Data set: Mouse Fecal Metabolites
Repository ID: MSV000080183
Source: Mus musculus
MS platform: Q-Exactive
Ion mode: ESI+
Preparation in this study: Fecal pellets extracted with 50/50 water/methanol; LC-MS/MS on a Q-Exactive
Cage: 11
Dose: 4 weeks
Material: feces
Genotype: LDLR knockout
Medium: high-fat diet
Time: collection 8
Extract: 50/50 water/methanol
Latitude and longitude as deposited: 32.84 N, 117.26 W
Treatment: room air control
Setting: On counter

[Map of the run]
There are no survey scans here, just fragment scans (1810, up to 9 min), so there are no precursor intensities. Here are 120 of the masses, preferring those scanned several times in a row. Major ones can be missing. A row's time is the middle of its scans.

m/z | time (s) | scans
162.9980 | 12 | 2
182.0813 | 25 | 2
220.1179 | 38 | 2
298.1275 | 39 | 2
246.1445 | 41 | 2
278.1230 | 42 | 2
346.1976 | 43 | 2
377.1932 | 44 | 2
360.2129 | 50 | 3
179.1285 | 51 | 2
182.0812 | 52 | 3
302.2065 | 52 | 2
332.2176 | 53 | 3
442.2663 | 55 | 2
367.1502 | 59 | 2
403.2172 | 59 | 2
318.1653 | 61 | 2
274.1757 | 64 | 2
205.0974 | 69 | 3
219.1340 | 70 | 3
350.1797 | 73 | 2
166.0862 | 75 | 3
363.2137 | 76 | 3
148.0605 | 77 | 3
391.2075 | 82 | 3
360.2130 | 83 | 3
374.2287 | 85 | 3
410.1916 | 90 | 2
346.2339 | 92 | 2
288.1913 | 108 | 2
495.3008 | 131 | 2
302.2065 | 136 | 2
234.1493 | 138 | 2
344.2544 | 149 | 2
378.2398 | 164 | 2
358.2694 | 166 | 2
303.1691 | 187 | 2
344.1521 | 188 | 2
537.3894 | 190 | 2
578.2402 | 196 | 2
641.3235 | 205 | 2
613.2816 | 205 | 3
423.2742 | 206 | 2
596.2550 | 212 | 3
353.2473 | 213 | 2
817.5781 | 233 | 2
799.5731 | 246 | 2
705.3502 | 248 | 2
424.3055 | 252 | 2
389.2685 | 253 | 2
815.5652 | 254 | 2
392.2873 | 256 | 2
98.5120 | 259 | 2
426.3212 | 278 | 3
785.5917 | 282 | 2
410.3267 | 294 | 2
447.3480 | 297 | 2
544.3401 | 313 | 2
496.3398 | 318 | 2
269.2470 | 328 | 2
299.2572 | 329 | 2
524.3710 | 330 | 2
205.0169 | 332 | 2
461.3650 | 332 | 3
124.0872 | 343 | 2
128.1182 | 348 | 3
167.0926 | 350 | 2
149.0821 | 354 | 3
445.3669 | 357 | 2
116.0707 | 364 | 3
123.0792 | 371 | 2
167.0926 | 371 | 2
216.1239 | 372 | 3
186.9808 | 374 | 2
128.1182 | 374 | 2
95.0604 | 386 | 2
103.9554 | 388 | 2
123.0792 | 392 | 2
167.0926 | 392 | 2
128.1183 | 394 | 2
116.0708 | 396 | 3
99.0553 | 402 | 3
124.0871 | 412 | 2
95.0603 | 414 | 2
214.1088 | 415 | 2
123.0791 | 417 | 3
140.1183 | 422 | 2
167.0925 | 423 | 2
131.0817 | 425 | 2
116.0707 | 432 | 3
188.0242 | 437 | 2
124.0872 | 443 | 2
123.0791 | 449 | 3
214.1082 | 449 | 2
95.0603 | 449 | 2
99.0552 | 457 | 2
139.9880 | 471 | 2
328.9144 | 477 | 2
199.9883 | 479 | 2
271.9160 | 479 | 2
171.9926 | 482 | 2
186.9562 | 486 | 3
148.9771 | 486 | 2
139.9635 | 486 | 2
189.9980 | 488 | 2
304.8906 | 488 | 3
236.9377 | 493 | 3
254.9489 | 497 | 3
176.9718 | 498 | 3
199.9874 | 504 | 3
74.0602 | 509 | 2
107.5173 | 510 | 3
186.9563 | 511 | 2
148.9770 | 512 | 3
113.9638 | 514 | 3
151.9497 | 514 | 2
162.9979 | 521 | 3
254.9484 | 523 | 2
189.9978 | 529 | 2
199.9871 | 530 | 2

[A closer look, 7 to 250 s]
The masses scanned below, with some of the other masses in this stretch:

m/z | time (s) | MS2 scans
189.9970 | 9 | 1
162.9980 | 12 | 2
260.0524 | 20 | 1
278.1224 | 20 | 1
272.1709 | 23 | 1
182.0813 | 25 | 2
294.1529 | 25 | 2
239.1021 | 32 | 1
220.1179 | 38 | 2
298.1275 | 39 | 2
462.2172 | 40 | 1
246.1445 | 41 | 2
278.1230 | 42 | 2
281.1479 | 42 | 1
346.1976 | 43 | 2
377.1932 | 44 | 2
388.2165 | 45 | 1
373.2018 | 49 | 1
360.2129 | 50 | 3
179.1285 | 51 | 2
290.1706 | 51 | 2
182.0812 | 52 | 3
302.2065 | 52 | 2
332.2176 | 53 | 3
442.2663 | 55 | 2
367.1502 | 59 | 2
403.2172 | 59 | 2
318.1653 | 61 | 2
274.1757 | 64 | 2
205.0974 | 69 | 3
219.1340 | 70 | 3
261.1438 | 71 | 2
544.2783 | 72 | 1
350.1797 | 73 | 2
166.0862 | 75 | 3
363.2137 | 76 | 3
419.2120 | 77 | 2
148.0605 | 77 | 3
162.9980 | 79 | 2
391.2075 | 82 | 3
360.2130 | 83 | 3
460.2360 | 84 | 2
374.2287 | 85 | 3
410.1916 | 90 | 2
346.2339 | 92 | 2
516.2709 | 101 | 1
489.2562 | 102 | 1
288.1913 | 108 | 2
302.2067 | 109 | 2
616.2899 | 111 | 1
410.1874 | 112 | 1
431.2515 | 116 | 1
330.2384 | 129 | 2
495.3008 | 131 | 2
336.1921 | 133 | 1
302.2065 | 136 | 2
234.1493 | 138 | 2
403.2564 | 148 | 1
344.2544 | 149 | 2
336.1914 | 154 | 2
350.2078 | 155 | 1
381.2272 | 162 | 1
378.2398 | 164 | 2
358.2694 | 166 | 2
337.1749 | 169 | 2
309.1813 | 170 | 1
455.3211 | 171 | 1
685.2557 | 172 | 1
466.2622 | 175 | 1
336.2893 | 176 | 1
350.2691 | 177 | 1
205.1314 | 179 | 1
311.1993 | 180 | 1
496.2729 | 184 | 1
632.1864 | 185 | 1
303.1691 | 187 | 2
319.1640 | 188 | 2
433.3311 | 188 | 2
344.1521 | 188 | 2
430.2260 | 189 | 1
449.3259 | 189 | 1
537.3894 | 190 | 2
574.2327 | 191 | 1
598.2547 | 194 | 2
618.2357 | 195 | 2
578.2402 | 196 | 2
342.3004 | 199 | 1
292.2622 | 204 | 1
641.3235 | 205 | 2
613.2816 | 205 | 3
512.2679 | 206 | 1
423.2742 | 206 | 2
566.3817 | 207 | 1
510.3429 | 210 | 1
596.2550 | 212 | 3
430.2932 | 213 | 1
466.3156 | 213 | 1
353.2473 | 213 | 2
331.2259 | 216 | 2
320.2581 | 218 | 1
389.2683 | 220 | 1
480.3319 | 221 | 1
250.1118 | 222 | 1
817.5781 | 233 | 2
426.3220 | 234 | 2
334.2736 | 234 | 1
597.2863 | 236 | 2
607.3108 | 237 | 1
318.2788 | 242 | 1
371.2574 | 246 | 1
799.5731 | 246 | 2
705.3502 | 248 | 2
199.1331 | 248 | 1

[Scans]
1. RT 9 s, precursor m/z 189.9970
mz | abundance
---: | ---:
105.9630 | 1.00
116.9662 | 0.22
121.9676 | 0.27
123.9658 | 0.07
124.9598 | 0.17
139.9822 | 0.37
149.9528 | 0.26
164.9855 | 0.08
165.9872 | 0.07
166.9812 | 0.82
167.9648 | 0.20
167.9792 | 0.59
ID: Reads as inorganic or metal-containing ion.

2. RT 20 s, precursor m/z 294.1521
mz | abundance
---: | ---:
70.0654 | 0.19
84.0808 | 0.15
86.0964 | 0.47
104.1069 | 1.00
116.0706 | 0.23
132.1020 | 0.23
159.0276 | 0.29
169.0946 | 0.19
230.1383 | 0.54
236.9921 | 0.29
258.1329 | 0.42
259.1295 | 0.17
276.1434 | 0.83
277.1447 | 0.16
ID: Ion C12H24NO7+, likely [M+H]+ of C12H23NO7; structure open. A better scan would help confirm this.
Assigned peaks:
276.1434: C12H22NO6+ loss of H2O
258.1329: C12H20NO5+ loss of 2 H2O
230.1383: C11H20NO4+ loss of CH2O2 + H2O
132.1020: C6H14NO2+ loss of C6H10O5
116.0706: C5H10NO2+ loss of C7H14O5
104.1069: C5H14NO+ loss of C7H10O6
86.0964: C5H12N+
84.0808: C5H10N+
70.0654: C4H8N+
Possible structures for C12H23NO7 [M+H]+ (probability):
CC(C)CC(NC(C=O)C(O)C(O)C(O)CO)C(=O)O, p=0.06
CC(C)CC(NCC(=O)C(O)C(O)C(O)CO)C(=O)O, p=0.04
other, p=0.90

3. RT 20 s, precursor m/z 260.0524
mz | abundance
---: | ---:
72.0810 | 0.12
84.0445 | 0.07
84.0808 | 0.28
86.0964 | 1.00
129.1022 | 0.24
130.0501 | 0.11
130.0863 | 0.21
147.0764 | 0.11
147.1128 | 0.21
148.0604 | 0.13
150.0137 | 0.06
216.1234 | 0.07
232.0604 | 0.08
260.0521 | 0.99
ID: Tentative composition C8H15KNO6+. Another ion of the same compound would help confirm this.
Assigned peaks:
260.0521: C8H15KNO6+ (precursor)
148.0604: C5H10NO4+ loss of C3H5KO2
130.0863: C6H12NO2+ loss of C2H3KO4
130.0501: C5H8NO3+ loss of C3H7KO3
86.0964: C5H12N+ loss of C3H3KO6
84.0808: C5H10N+ loss of C3H5KO6
84.0445: C4H6NO+ loss of C4H9KO5
72.0810: C4H10N+ loss of C4H5KO6

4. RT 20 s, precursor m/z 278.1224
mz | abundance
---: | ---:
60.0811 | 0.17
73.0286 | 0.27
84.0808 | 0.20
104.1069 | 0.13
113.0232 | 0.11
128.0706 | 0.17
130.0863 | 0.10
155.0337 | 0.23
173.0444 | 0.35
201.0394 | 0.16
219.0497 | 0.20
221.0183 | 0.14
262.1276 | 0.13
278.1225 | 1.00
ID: Tentative composition C11H20NO7+.
Assigned peaks:
278.1225: C11H20NO7+ (precursor)
219.0497: C8H11O7+ loss of C3H9N
201.0394: C8H9O6+
173.0444: C7H9O5+ loss of C4H11NO2
130.0863: C6H12NO2+ loss of C5H8O5
128.0706: C6H10NO2+ loss of C5H10O5
113.0232: C5H5O3+ loss of C6H15NO4
104.1069: C5H14NO+ loss of C6H6O6
84.0808: C5H10N+ loss of C6H10O7
73.0286: C3H5O2+
60.0811: C3H10N+

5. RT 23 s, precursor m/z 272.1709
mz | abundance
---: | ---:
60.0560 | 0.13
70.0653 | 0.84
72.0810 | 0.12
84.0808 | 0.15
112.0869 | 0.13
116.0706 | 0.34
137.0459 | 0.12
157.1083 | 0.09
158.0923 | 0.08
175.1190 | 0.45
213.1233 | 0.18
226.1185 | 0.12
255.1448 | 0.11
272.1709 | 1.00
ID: Formula C11H21N5O3, ion [M+H]+. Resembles Prolylarginine (N=C(N)NCCCC(NC(=O)C1CCCN1)C(=O)O) but not peak for peak; possibly an isomer. Compound class: Carboxylic acids and derivatives.
Assigned peaks:
272.1709: C11H22N5O3+ (precursor)
255.1448: C11H19N4O3+ loss of NH3
226.1185: C10H16N3O3+ loss of CH6N2
213.1233: C10H17N2O3+ loss of CH5N3
175.1190: C6H15N4O2+ loss of C5H7NO
158.0923: C6H12N3O2+ loss of C5H10N2O
157.1083: C6H13N4O+ loss of C5H9NO2
116.0706: C5H10NO2+ loss of C6H12N4O
112.0869: C5H10N3+ loss of C6H12N2O3
84.0808: C5H10N+ loss of C6H12N4O3
72.0810: C4H10N+
70.0653: C4H8N+

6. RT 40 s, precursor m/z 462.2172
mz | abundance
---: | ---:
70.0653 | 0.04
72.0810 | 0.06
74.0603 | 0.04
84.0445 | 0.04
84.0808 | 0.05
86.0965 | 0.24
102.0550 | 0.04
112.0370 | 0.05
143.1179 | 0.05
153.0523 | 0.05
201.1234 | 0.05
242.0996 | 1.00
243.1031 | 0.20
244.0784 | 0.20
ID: Tentative composition C18H32N5O9+.
Assigned peaks:
244.0784: C5H14N3O8+
201.1234: C9H17N2O3+
143.1179: C7H15N2O+
86.0965: C5H12N+
84.0808: C5H10N+
74.0603: C3H8NO+
72.0810: C4H10N+
70.0653: C4H8N+

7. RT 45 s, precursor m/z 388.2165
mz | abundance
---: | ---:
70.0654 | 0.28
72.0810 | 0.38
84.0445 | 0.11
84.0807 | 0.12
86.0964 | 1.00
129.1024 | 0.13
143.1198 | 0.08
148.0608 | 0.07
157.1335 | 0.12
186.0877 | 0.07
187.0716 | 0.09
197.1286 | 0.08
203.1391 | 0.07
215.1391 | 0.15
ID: Small ions: 86.0964 C5H12N+, 84.0807 C5H10N+, 84.0445 C4H6NO+, 72.0810 C4H10N+, 70.0654 C4H8N+.

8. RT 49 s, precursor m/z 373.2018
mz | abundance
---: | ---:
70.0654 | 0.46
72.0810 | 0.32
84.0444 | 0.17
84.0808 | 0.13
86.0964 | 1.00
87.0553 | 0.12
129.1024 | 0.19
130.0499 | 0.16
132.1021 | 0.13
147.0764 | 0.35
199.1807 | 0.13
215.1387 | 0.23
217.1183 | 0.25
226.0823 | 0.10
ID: Small ions: 130.0499 C5H8NO3+, 87.0553 C3H7N2O+, 86.0964 C5H12N+, 84.0808 C5H10N+, 84.0444 C4H6NO+, 72.0810 C4H10N+, 70.0654 C4H8N+.

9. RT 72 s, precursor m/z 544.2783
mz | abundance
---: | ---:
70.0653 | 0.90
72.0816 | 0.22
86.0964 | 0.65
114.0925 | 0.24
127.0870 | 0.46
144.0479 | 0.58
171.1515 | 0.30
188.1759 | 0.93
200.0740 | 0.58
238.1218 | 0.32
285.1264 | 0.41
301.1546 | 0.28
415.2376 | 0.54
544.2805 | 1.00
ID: Precursor loses C5H7NO3 to 415.2376. Small ions: 114.0925 C6H12NO+, 86.0964 C5H12N+, 72.0816 C4H10N+, 70.0653 C4H8N+.

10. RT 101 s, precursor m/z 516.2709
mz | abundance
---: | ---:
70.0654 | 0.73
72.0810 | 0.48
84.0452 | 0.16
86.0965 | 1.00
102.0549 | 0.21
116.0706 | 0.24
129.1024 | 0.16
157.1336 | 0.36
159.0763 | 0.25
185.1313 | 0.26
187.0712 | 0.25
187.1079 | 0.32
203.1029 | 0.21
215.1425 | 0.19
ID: Small ions: 116.0706 C5H10NO2+, 102.0549 C4H8NO2+, 86.0965 C5H12N+, 84.0452 C4H6NO+, 72.0810 C4H10N+, 70.0654 C4H8N+.

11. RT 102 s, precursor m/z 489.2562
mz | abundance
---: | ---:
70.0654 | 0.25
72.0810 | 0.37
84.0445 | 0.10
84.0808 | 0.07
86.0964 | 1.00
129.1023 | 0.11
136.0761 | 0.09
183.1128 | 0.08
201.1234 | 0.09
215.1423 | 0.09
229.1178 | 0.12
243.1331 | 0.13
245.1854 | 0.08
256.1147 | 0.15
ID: Ion C21H37N4O9+, likely [M+H]+ of C21H36N4O9; structure open.
Assigned peaks:
256.1147: C7H18N3O7+
245.1854: C12H25N2O3+
243.1331: C11H19N2O4+
229.1178: C10H17N2O4+
215.1423: C15H19O+
201.1234: C9H17N2O3+
183.1128: C9H15N2O2+
136.0761: C8H10NO+
129.1023: C6H13N2O+
86.0964: C5H12N+
84.0808: C5H10N+
84.0445: C4H6NO+
72.0810: C4H10N+
70.0654: C4H8N+

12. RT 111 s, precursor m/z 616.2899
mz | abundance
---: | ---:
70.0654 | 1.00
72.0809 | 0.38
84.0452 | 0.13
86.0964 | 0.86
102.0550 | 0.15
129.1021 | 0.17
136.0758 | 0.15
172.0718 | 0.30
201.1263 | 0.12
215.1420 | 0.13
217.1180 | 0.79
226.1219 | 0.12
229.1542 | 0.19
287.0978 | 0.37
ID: Ion C25H42N7O11+, likely [M+H]+ of C25H41N7O11; structure open. Class: Peptidomimetics.
Assigned peaks:
229.1542: C11H21N2O3+
226.1219: C15H16NO+
217.1180: C9H17N2O4+
215.1420: C15H19O+
172.0718: C6H10N3O3+
136.0758: C8H10NO+
129.1021: C6H13N2O+
102.0550: C4H8NO2+
86.0964: C5H12N+
84.0452: C4H6NO+
72.0809: C4H10N+
70.0654: C4H8N+

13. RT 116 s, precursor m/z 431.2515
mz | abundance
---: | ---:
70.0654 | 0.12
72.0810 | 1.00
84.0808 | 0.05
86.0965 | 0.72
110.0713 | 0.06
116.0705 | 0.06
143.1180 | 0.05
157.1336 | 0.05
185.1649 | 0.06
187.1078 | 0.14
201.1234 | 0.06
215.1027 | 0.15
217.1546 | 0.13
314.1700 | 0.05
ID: Ion C19H35N4O7+, likely [M+H]+ of C19H34N4O7; structure open.
Assigned peaks:
314.1700: C14H24N3O5+ loss of C5H11NO2
217.1546: C10H21N2O3+
215.1027: C9H15N2O4+
201.1234: C9H17N2O3+
187.1078: C8H15N2O3+
185.1649: C10H21N2O+
157.1336: C8H17N2O+
143.1180: C7H15N2O+
116.0705: C5H10NO2+
110.0713: C5H8N3+
86.0965: C5H12N+
84.0808: C5H10N+
72.0810: C4H10N+
70.0654: C4H8N+

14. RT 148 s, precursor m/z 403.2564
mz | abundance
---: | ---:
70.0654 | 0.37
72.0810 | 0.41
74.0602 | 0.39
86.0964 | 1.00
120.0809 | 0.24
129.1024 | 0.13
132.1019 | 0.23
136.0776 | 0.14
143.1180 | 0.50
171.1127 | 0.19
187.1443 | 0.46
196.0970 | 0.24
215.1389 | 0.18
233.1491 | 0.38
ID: Ion C18H35N4O6+, likely [M+H]+ of C18H34N4O6; structure open.
Assigned peaks:
233.1491: C10H21N2O4+ loss of C8H14N2O2
215.1389: C10H19N2O3+ loss of C8H16N2O3
196.0970: C10H14NO3+
187.1443: C9H19N2O2+
171.1127: C8H15N2O2+
143.1180: C7H15N2O+
132.1019: C6H14NO2+
129.1024: C6H13N2O+
120.0809: C8H10N+
86.0964: C5H12N+
74.0602: C3H8NO+
72.0810: C4H10N+
70.0654: C4H8N+

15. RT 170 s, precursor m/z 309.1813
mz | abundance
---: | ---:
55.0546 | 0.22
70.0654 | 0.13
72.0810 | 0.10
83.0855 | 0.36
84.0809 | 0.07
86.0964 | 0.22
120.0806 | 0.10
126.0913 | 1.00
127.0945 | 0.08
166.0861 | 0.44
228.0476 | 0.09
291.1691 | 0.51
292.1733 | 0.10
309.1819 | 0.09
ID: Ion C16H25N2O4+; neutral C16H24N2O4, RDBE 6; structure open.
Assigned peaks:
309.1819: C16H25N2O4+ (precursor)
291.1691: C16H23N2O3+ loss of H2O
166.0861: C9H12NO2+ loss of C7H13NO2
126.0913: C7H12NO+ loss of C9H13NO3
120.0806: C8H10N+ loss of C8H15NO4
86.0964: C5H12N+
84.0809: C5H10N+
83.0855: C6H11+
72.0810: C4H10N+
70.0654: C4H8N+
55.0546: C4H7+

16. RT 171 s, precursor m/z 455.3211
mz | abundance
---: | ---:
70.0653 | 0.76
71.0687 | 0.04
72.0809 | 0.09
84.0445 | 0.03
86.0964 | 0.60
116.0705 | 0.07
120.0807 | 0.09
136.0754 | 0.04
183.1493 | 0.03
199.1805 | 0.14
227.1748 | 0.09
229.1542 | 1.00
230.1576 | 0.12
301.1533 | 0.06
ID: Ion C23H43N4O5+, likely [M+H]+ of C23H42N4O5; structure open. Class: Polypeptides.
Assigned peaks:
229.1542: C11H21N2O3+
227.1748: C12H23N2O2+
199.1805: C11H23N2O+
120.0807: C8H10N+
116.0705: C5H10NO2+
86.0964: C5H12N+
72.0809: C4H10N+
70.0653: C4H8N+

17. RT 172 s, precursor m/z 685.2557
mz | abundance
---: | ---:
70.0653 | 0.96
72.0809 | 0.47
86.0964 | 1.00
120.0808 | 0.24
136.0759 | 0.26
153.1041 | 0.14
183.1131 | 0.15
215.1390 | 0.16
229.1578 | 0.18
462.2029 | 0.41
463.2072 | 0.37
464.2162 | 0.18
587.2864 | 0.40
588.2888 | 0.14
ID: Ion C36H40F3N2O6S+; neutral C36H39F3N2O6S, RDBE 17; structure open.
Assigned peaks:
587.2864: C36H38F3N2O2+ loss of H2O4S
229.1578: C16H21O+
215.1390: C10H19N2O3+
153.1041: C5H14FN2O2+
86.0964: C5H12N+
72.0809: C4H10N+
70.0653: C4H8N+

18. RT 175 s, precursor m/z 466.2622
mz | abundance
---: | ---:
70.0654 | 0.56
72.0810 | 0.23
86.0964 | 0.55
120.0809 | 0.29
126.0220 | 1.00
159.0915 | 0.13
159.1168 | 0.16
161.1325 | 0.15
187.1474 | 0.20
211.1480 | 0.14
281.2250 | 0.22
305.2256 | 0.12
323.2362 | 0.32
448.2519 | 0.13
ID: Composition C25H40NO5S+; not identified further. Class: Steroids and steroid derivatives.
Assigned peaks:
448.2519: C25H38NO4S+ loss of H2O
323.2362: C23H31O+
305.2256: C23H29+
281.2250: C21H29+ loss of C4H11NO5S
211.1480: C16H19+
187.1474: C14H19+
161.1325: C12H17+
159.1168: C12H15+
126.0220: C2H8NO3S+
120.0809: C8H10N+
86.0964: C5H12N+
72.0810: C4H10N+
70.0654: C4H8N+

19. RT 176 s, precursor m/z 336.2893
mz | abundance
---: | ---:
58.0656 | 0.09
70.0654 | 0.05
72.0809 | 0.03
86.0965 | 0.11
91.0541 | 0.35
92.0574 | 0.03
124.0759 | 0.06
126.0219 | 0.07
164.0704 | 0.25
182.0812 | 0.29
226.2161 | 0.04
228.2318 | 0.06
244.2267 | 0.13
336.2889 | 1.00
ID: Composition C21H38NO2+; not identified further.
Assigned peaks:
336.2889: C21H38NO2+ (precursor)
244.2267: C14H30NO2+ loss of C7H8
228.2318: C14H30NO+ loss of C7H8O
226.2161: C14H28NO+ loss of C7H10O
124.0759: C7H10NO+
91.0541: C7H7+
86.0965: C5H12N+
72.0809: C4H10N+
70.0654: C4H8N+
58.0656: C3H8N+

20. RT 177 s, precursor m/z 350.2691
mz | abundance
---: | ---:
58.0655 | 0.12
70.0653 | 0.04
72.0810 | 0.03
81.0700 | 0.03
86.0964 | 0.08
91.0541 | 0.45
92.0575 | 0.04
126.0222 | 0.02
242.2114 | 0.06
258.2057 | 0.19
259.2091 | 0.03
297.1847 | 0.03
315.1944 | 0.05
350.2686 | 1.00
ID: Composition C21H36NO3+; not identified further.
Assigned peaks:
350.2686: C21H36NO3+ (precursor)
258.2057: C14H28NO3+ loss of C7H8
242.2114: C14H28NO2+ loss of C7H8O
91.0541: C7H7+
86.0964: C5H12N+
81.0700: C6H9+
72.0810: C4H10N+
70.0653: C4H8N+
58.0655: C3H8N+

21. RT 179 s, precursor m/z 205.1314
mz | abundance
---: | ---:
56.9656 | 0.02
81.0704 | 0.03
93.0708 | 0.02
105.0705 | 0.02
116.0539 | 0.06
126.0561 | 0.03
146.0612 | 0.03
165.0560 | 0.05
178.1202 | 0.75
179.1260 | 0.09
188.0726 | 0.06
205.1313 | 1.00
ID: Composition C10H18N2NaO+; not identified further.
Assigned peaks:
205.1313: C10H18N2NaO+ (precursor)
178.1202: C9H17NNaO+ loss of HCN

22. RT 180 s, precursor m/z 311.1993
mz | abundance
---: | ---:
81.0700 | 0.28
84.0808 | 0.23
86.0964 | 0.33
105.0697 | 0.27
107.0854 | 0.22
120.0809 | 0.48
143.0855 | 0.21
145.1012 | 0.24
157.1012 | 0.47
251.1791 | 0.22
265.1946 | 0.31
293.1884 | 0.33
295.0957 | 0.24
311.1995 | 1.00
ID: Precursor loses H2O to 293.1884, CH2O2 to 265.1946, C2H4O2 to 251.1791. Small ions: 157.1012 C12H13+, 145.1012 C11H13+, 143.0855 C11H11+, 120.0809 C8H10N+, 107.0854 C8H11+, 105.0697 C8H9+, 86.0964 C5H12N+, 84.0808 C5H10N+, 81.0700 C6H9+.

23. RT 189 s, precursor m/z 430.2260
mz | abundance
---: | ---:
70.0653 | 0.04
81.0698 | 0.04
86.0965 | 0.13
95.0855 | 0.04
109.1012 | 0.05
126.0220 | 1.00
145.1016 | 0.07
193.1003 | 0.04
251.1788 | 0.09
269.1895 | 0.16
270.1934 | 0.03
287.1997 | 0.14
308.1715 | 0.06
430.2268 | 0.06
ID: Formula only (level 4): ion C21H36NO6S+; adduct uncertain.
Assigned peaks:
430.2268: C21H36NO6S+ (precursor)
287.1997: C19H27O2+
269.1895: C19H25O+
251.1788: C19H23+
193.1003: C15H13+
145.1016: C11H13+
126.0220: C2H8NO3S+
109.1012: C8H13+
86.0965: C5H12N+

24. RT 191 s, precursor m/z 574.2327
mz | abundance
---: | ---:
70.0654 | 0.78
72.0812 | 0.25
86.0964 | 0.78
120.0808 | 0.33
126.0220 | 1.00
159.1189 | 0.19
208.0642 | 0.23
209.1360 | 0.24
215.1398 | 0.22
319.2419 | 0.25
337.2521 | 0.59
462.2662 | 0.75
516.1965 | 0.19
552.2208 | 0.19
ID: Small ions: 120.0808 C8H10N+, 86.0964 C5H12N+, 72.0812 C4H10N+, 70.0654 C4H8N+.

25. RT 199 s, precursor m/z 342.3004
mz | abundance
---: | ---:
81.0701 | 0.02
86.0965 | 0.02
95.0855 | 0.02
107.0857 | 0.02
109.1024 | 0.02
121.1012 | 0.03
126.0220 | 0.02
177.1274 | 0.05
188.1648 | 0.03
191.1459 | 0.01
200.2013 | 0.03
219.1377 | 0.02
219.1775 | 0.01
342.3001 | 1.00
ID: Composition C20H40NO3+; not identified further.
Assigned peaks:
342.3001: C20H40NO3+ (precursor)
200.2013: C12H26NO+ loss of C8H14O2
188.1648: C10H22NO2+ loss of C10H18O
177.1274: C12H17O+
121.1012: C9H13+
107.0857: C8H11+
95.0855: C7H11+
86.0965: C5H12N+
81.0701: C6H9+

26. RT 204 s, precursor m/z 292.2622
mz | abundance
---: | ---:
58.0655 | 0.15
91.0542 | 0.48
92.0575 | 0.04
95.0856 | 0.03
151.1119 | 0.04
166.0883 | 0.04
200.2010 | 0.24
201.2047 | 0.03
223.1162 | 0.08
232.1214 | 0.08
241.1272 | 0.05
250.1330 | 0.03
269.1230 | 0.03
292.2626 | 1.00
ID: Ion C19H34NO+, likely [M]+ of C19H34NO; structure open. Class: Benzene and substituted derivatives.
Assigned peaks:
292.2626: C19H34NO+ (precursor)
200.2010: C12H26NO+ loss of C7H8
151.1119: C10H15O+ loss of C9H19N
95.0856: C7H11+ loss of C12H23NO
91.0542: C7H7+
58.0655: C3H8N+
Possible structures for C19H34NO [M]+ (probability):
C[N+](C)(CCCCCCCCCCO)Cc1ccccc1 (in silico), p=0.22
other, p=0.78

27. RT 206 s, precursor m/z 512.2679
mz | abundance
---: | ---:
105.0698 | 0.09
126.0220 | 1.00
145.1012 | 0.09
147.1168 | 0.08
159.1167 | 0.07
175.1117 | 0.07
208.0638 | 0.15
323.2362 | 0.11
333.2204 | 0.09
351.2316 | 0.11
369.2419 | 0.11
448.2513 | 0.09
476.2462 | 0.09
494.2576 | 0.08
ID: Ion C26H42NO7S+, likely [M+H]+ of C26H41NO7S; structure open. Class: Steroids and steroid derivatives.
Assigned peaks:
494.2576: C26H40NO6S+ loss of H2O
476.2462: C26H38NO5S+ loss of 2 H2O
448.2513: C25H38NO4S+ loss of CH2O2 + H2O
369.2419: C24H33O3+
351.2316: C24H31O2+
333.2204: C24H29O+
323.2362: C23H31O+
208.0638: C7H14NO4S+
175.1117: C12H15O+
159.1167: C12H15+
147.1168: C11H15+
145.1012: C11H13+
126.0220: C2H8NO3S+
105.0698: C8H9+

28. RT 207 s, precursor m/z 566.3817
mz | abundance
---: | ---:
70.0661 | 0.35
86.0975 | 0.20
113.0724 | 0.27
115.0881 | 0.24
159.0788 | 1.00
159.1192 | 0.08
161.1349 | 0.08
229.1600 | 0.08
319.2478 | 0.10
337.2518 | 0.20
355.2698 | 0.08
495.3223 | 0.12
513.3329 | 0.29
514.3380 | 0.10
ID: Ion C30H52N3O7+, likely [M+H]+ of C30H51N3O7; structure open. Class: Steroids and steroid derivatives.
Assigned peaks:
513.3329: C30H45N2O5+ loss of 2 H2O + NH3
495.3223: C30H43N2O4+
319.2478: C17H35O5+
229.1600: C16H21O+
159.0788: C9H9N3+•
86.0975: C5H12N+
70.0661: C4H8N+
Possible structures for C30H51N3O7 [M+H]+ (probability):
Citrulline-gMCA, CC(CCC(=O)NC(CCCNC(N)=O)C(=O)O)C1CCC2C3C(O)C(O)C4CC(O)CCC4(C)C3CCC12C (in silico), p=0.15
other, p=0.85

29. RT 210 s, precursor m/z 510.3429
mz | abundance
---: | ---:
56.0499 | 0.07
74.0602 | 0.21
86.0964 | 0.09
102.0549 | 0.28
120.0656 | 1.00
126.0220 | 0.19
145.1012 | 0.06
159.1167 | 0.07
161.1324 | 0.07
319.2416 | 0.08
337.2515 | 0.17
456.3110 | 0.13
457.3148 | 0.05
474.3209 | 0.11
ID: Ion C28H48NO7+, likely [M+H]+ of C28H47NO7; structure open. Class: Steroids and steroid derivatives.
Assigned peaks:
474.3209: C28H44NO5+ loss of 2 H2O
456.3110: C28H42NO4+ loss of 3 H2O
161.1324: C12H17+
159.1167: C12H15+
145.1012: C11H13+
120.0656: C4H10NO3+
102.0549: C4H8NO2+
86.0964: C5H12N+
74.0602: C3H8NO+
56.0499: C3H6N+
Possible structures for C28H47NO7 [M+H]+ (probability):
Thr-bMCA, CC(O)C(NC(=O)CCC(C)C1CCC2C3C(O)C(O)C4CC(O)CCC4(C)C3CCC12C)C(=O)O (in silico), p=0.08
Thr-CA, CC(O)C(NC(=O)CCC(C)C1CCC2C3C(O)CC4CC(O)CCC4(C)C3CC(O)C12C)C(=O)O, p=0.05
other, p=0.87

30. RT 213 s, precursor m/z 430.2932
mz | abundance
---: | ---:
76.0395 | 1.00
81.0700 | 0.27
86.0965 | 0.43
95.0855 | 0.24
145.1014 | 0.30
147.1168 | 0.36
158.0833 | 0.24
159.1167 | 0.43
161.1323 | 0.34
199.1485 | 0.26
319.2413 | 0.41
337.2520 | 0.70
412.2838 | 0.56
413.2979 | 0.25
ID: Composition C26H40NO4+; not identified further. Class: Steroids and steroid derivatives.
Assigned peaks:
412.2838: C26H38NO3+ loss of H2O
337.2520: C24H33O+ loss of C2H7NO3
319.2413: C24H31+
199.1485: C15H19+
161.1323: C12H17+
159.1167: C12H15+
147.1168: C11H15+
145.1014: C11H13+
95.0855: C7H11+
86.0965: C5H12N+
81.0700: C6H9+
76.0395: C2H6NO2+

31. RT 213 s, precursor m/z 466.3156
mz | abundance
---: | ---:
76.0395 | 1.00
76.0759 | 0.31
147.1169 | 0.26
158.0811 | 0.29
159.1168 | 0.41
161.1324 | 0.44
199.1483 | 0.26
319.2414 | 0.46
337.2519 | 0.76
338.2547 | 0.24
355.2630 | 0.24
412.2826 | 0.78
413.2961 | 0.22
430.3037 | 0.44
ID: C26H43NO6, [M+H]+: glycocholic acid or an isomer (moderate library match). CC(CCC(=O)NCC(=O)O)C1CCC2C3C(O)CC4CC(O)CCC4(C)C3CC(O)C12C Alternative with the same formula: glycohyocholic acid (CC(CCC(=O)NCC(=O)O)C1CCC2C3C(O)C(O)C4CC(O)CCC4(C)C3CCC12C). Class: Lipids and lipid-like molecules / Steroids and steroid derivatives.
Assigned peaks:
412.2826: C26H38NO3+ loss of 3 H2O
355.2630: C24H35O2+
337.2519: C24H33O+
319.2414: C24H31+
199.1483: C15H19+
161.1324: C12H17+
159.1168: C12H15+
158.0811: C7H12NO3+
147.1169: C11H15+
76.0395: C2H6NO2+

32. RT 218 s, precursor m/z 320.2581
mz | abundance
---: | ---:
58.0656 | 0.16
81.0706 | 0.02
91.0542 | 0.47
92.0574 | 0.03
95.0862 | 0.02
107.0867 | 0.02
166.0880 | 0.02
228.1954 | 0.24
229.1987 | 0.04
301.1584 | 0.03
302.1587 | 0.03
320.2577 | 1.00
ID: Ion C20H34NO2+, likely [M]+ of C20H34NO2; structure open.
Assigned peaks:
320.2577: C20H34NO2+ (precursor)
228.1954: C13H26NO2+ loss of C7H8
91.0542: C7H7+
81.0706: C6H9+
58.0656: C3H8N+
Possible structures for C20H34NO2 [M]+ (probability):
C[N+](C)(CCCCCCCCCCC(=O)O)Cc1ccccc1 (in silico), p=0.17
other, p=0.83

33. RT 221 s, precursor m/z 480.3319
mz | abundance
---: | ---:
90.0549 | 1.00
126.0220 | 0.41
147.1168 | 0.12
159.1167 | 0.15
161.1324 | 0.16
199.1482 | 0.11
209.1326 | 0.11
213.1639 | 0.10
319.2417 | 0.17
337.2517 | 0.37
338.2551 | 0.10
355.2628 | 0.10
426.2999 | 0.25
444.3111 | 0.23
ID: Ion C27H46NO6+, likely [M+H]+ of C27H45NO6; structure open. Class: Steroids and steroid derivatives.
Assigned peaks:
444.3111: C27H42NO4+ loss of 2 H2O
426.2999: C27H40NO3+ loss of 3 H2O
355.2628: C24H35O2+
337.2517: C24H33O+
319.2417: C24H31+
213.1639: C16H21+
209.1326: C16H17+
199.1482: C15H19+
161.1324: C12H17+
159.1167: C12H15+
147.1168: C11H15+
90.0549: C3H8NO2+

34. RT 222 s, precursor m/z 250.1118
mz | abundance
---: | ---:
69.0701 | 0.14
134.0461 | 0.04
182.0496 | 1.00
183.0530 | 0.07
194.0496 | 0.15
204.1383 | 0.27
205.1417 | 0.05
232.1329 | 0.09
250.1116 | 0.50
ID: Composition C11H16N5S+; not identified further. Class: Imidazopyrimidines.
Assigned peaks:
250.1116: C11H16N5S+ (precursor)
204.1383: C11H16N4+•
194.0496: C7H8N5S+ loss of C4H8
182.0496: C6H8N5S+ loss of C5H8
69.0701: C5H9+ loss of C6H7N5S

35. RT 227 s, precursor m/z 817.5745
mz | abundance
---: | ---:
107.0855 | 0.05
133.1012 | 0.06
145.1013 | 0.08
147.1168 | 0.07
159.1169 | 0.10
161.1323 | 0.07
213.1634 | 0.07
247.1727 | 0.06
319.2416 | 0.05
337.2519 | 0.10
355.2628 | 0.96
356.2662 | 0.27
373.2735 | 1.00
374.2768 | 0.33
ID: Tentative composition C48H81O10+.
Assigned peaks:
373.2735: C24H37O3+
355.2628: C24H35O2+
337.2519: C24H33O+
319.2416: C24H31+
213.1634: C16H21+
161.1323: C12H17+
159.1169: C12H15+
147.1168: C11H15+
145.1013: C11H13+
133.1012: C10H13+
107.0855: C8H11+

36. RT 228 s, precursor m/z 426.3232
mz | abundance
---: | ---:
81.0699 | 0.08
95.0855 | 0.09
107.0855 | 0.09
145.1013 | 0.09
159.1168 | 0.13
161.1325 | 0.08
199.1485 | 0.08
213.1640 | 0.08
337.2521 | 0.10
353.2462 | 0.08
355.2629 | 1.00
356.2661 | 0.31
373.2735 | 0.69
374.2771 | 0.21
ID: [M+NH4]+ of cholic acid (C24H40O5); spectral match. OC1CCC2(C)C(C1)CC(O)C1C2CC(O)C2(C)C(C(C)CCC(=O)O)CCC12. Belongs to Steroids and steroid derivatives.
Assigned peaks:
373.2735: C24H37O3+ loss of 2 H2O + NH3
355.2629: C24H35O2+
337.2521: C24H33O+
213.1640: C16H21+
199.1485: C15H19+
161.1325: C12H17+
159.1168: C12H15+
145.1013: C11H13+
107.0855: C8H11+
95.0855: C7H11+
81.0699: C6H9+

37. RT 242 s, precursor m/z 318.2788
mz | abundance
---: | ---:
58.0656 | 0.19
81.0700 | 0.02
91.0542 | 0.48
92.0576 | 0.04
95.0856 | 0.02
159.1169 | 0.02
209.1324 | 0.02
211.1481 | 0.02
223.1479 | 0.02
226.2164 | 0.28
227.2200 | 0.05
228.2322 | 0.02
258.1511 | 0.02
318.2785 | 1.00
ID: Ion C21H36NO+, likely [M]+ of C21H36NO; structure open. Class: Benzene and substituted derivatives.
Assigned peaks:
318.2785: C21H36NO+ (precursor)
226.2164: C14H28NO+ loss of C7H8
95.0856: C7H11+
91.0542: C7H7+
58.0656: C3H8N+
Possible structures for C21H36NO [M]+ (probability):
CC(=O)CCCCCCCCCC[N+](C)(C)Cc1ccccc1 (in silico), p=0.23
other, p=0.77

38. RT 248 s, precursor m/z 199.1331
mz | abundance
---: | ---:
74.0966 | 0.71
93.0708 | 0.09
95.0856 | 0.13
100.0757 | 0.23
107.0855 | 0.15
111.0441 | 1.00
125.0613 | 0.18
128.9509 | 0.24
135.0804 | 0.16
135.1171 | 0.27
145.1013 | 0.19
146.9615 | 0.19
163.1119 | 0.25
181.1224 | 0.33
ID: Ion C11H19O3+, likely [M+H]+ of C11H18O3; structure open.
Assigned peaks:
181.1224: C11H17O2+ loss of H2O
163.1119: C11H15O+ loss of 2 H2O
145.1013: C11H13+ loss of 3 H2O
135.1171: C10H15+ loss of CH2O2 + H2O
135.0804: C9H11O+
111.0441: C6H7O2+ loss of C5H12O
107.0855: C8H11+ loss of C3H8O3
95.0856: C7H11+ loss of C4H8O3
93.0708: C7H9+ loss of C4H10O3

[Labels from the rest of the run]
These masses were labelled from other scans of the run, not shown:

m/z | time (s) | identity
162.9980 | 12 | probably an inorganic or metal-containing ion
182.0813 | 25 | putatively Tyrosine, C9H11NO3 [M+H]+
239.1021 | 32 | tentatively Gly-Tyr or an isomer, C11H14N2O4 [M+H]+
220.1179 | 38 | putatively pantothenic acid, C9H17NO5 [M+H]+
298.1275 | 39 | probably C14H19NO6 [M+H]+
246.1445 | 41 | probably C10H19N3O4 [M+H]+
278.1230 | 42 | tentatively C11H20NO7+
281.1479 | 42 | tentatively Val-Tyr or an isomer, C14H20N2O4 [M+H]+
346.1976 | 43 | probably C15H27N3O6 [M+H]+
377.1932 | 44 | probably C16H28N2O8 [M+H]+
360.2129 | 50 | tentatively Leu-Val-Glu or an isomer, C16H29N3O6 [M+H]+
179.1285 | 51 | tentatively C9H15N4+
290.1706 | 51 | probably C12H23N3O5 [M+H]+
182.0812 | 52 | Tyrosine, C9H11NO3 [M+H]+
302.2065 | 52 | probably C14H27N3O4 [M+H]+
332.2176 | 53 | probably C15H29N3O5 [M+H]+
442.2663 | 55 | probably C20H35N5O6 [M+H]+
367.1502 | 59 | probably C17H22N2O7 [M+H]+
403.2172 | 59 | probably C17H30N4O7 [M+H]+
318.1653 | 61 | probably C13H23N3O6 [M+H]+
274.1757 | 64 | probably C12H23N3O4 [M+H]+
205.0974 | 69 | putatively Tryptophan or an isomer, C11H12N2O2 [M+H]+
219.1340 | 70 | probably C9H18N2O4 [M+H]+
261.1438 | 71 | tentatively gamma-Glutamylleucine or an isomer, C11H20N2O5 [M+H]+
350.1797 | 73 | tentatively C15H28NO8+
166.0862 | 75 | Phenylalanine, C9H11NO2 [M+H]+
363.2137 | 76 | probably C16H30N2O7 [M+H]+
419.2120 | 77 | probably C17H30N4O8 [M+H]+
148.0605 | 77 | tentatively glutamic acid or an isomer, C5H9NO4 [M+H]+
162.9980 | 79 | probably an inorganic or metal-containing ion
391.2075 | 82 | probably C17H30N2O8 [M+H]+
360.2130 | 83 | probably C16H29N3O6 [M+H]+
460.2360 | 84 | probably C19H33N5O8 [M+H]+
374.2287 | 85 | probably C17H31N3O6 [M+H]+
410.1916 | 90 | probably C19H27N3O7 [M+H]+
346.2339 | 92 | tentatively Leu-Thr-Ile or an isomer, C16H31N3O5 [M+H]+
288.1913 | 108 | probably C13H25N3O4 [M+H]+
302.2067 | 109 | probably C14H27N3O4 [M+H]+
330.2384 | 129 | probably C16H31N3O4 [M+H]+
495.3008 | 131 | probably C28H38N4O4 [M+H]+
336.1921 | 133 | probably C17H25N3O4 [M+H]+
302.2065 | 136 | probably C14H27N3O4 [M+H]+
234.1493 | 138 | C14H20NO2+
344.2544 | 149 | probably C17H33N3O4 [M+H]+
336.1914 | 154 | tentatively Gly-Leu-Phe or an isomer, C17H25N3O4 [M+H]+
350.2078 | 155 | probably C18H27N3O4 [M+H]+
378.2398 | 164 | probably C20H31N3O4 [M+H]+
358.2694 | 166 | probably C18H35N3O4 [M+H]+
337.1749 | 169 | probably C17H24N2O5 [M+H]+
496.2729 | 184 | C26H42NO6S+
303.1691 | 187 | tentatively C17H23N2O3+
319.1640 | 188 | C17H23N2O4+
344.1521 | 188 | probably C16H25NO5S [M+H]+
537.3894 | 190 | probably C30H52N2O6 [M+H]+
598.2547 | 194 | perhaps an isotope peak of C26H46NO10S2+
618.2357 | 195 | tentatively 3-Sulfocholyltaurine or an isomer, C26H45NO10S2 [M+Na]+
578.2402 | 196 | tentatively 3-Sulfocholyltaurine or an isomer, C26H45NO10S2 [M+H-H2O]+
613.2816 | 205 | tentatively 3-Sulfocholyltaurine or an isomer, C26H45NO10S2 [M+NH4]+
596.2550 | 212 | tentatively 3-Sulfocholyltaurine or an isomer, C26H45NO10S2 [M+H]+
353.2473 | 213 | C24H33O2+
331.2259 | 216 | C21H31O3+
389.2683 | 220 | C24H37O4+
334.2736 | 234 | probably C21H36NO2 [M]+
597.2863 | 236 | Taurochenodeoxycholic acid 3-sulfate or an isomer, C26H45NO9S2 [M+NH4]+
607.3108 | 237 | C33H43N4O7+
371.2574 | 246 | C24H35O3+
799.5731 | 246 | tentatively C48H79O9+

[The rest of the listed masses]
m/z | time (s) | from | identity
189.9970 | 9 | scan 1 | probably an inorganic or metal-containing ion
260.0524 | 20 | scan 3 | tentatively C8H15KNO6+
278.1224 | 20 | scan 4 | tentatively C11H20NO7+
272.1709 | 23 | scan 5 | tentatively Prolylarginine or an isomer, C11H21N5O3 [M+H]+
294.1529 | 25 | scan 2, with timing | probably C12H23NO7 [M+H]+, though it may just be [M+Na]+ of the molecule that gives 272.1709 (tentatively Prolylarginine or an isomer)
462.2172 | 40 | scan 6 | tentatively C18H32N5O9+
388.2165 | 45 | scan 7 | not assigned
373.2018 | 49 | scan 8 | not assigned
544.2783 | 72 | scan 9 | not assigned
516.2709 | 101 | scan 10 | not assigned
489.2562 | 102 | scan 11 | probably C21H36N4O9 [M+H]+
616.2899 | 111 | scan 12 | probably C25H41N7O11 [M+H]+
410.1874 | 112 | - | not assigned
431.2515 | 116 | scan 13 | probably C19H34N4O7 [M+H]+
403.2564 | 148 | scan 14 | probably C18H34N4O6 [M+H]+
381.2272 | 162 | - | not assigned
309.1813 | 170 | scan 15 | C16H25N2O4+
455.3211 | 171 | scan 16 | probably C23H42N4O5 [M+H]+
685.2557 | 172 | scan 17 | C36H40F3N2O6S+
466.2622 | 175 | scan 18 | C25H40NO5S+
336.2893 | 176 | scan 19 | C21H38NO2+
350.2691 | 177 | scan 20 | C21H36NO3+
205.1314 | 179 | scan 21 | C10H18N2NaO+
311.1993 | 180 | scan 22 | not assigned
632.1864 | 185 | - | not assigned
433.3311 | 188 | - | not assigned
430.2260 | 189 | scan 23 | C21H36NO6S+
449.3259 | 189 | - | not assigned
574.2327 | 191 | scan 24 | not assigned
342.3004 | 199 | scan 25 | C20H40NO3+
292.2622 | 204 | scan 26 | probably C19H34NO [M]+
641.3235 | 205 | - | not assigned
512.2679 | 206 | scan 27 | probably C26H41NO7S [M+H]+
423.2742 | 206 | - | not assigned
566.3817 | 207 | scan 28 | probably C30H51N3O7 [M+H]+
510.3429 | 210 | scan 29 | probably C28H47NO7 [M+H]+
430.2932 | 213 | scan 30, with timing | probably [M+H-2H2O]+ of the molecule that gives 466.3156 (tentatively glycocholic acid or an isomer)
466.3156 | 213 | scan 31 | tentatively glycocholic acid or an isomer, C26H43NO6 [M+H]+
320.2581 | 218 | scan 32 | probably C20H34NO2 [M]+
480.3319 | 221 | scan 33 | probably C27H45NO6 [M+H]+
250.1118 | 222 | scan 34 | C11H16N5S+
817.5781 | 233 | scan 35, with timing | probably [2M+H]+ of the molecule that gives 426.3220 (putatively cholic acid)
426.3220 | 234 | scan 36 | putatively cholic acid, C24H40O5 [M+NH4]+
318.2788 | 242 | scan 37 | probably C21H36NO [M]+
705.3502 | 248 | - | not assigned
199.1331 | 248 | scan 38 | probably C11H18O3 [M+H]+

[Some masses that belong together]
- At 213 s, 2 masses probably come from one molecule, tentatively glycocholic acid or an isomer (C26H43NO6): 466.3156 [M+H]+ and 430.2932 [M+H-2H2O]+.
- At 234 s, 2 masses probably come from one molecule, putatively cholic acid (C24H40O5): 426.3220 [M+NH4]+ and 817.5781 [2M+H]+.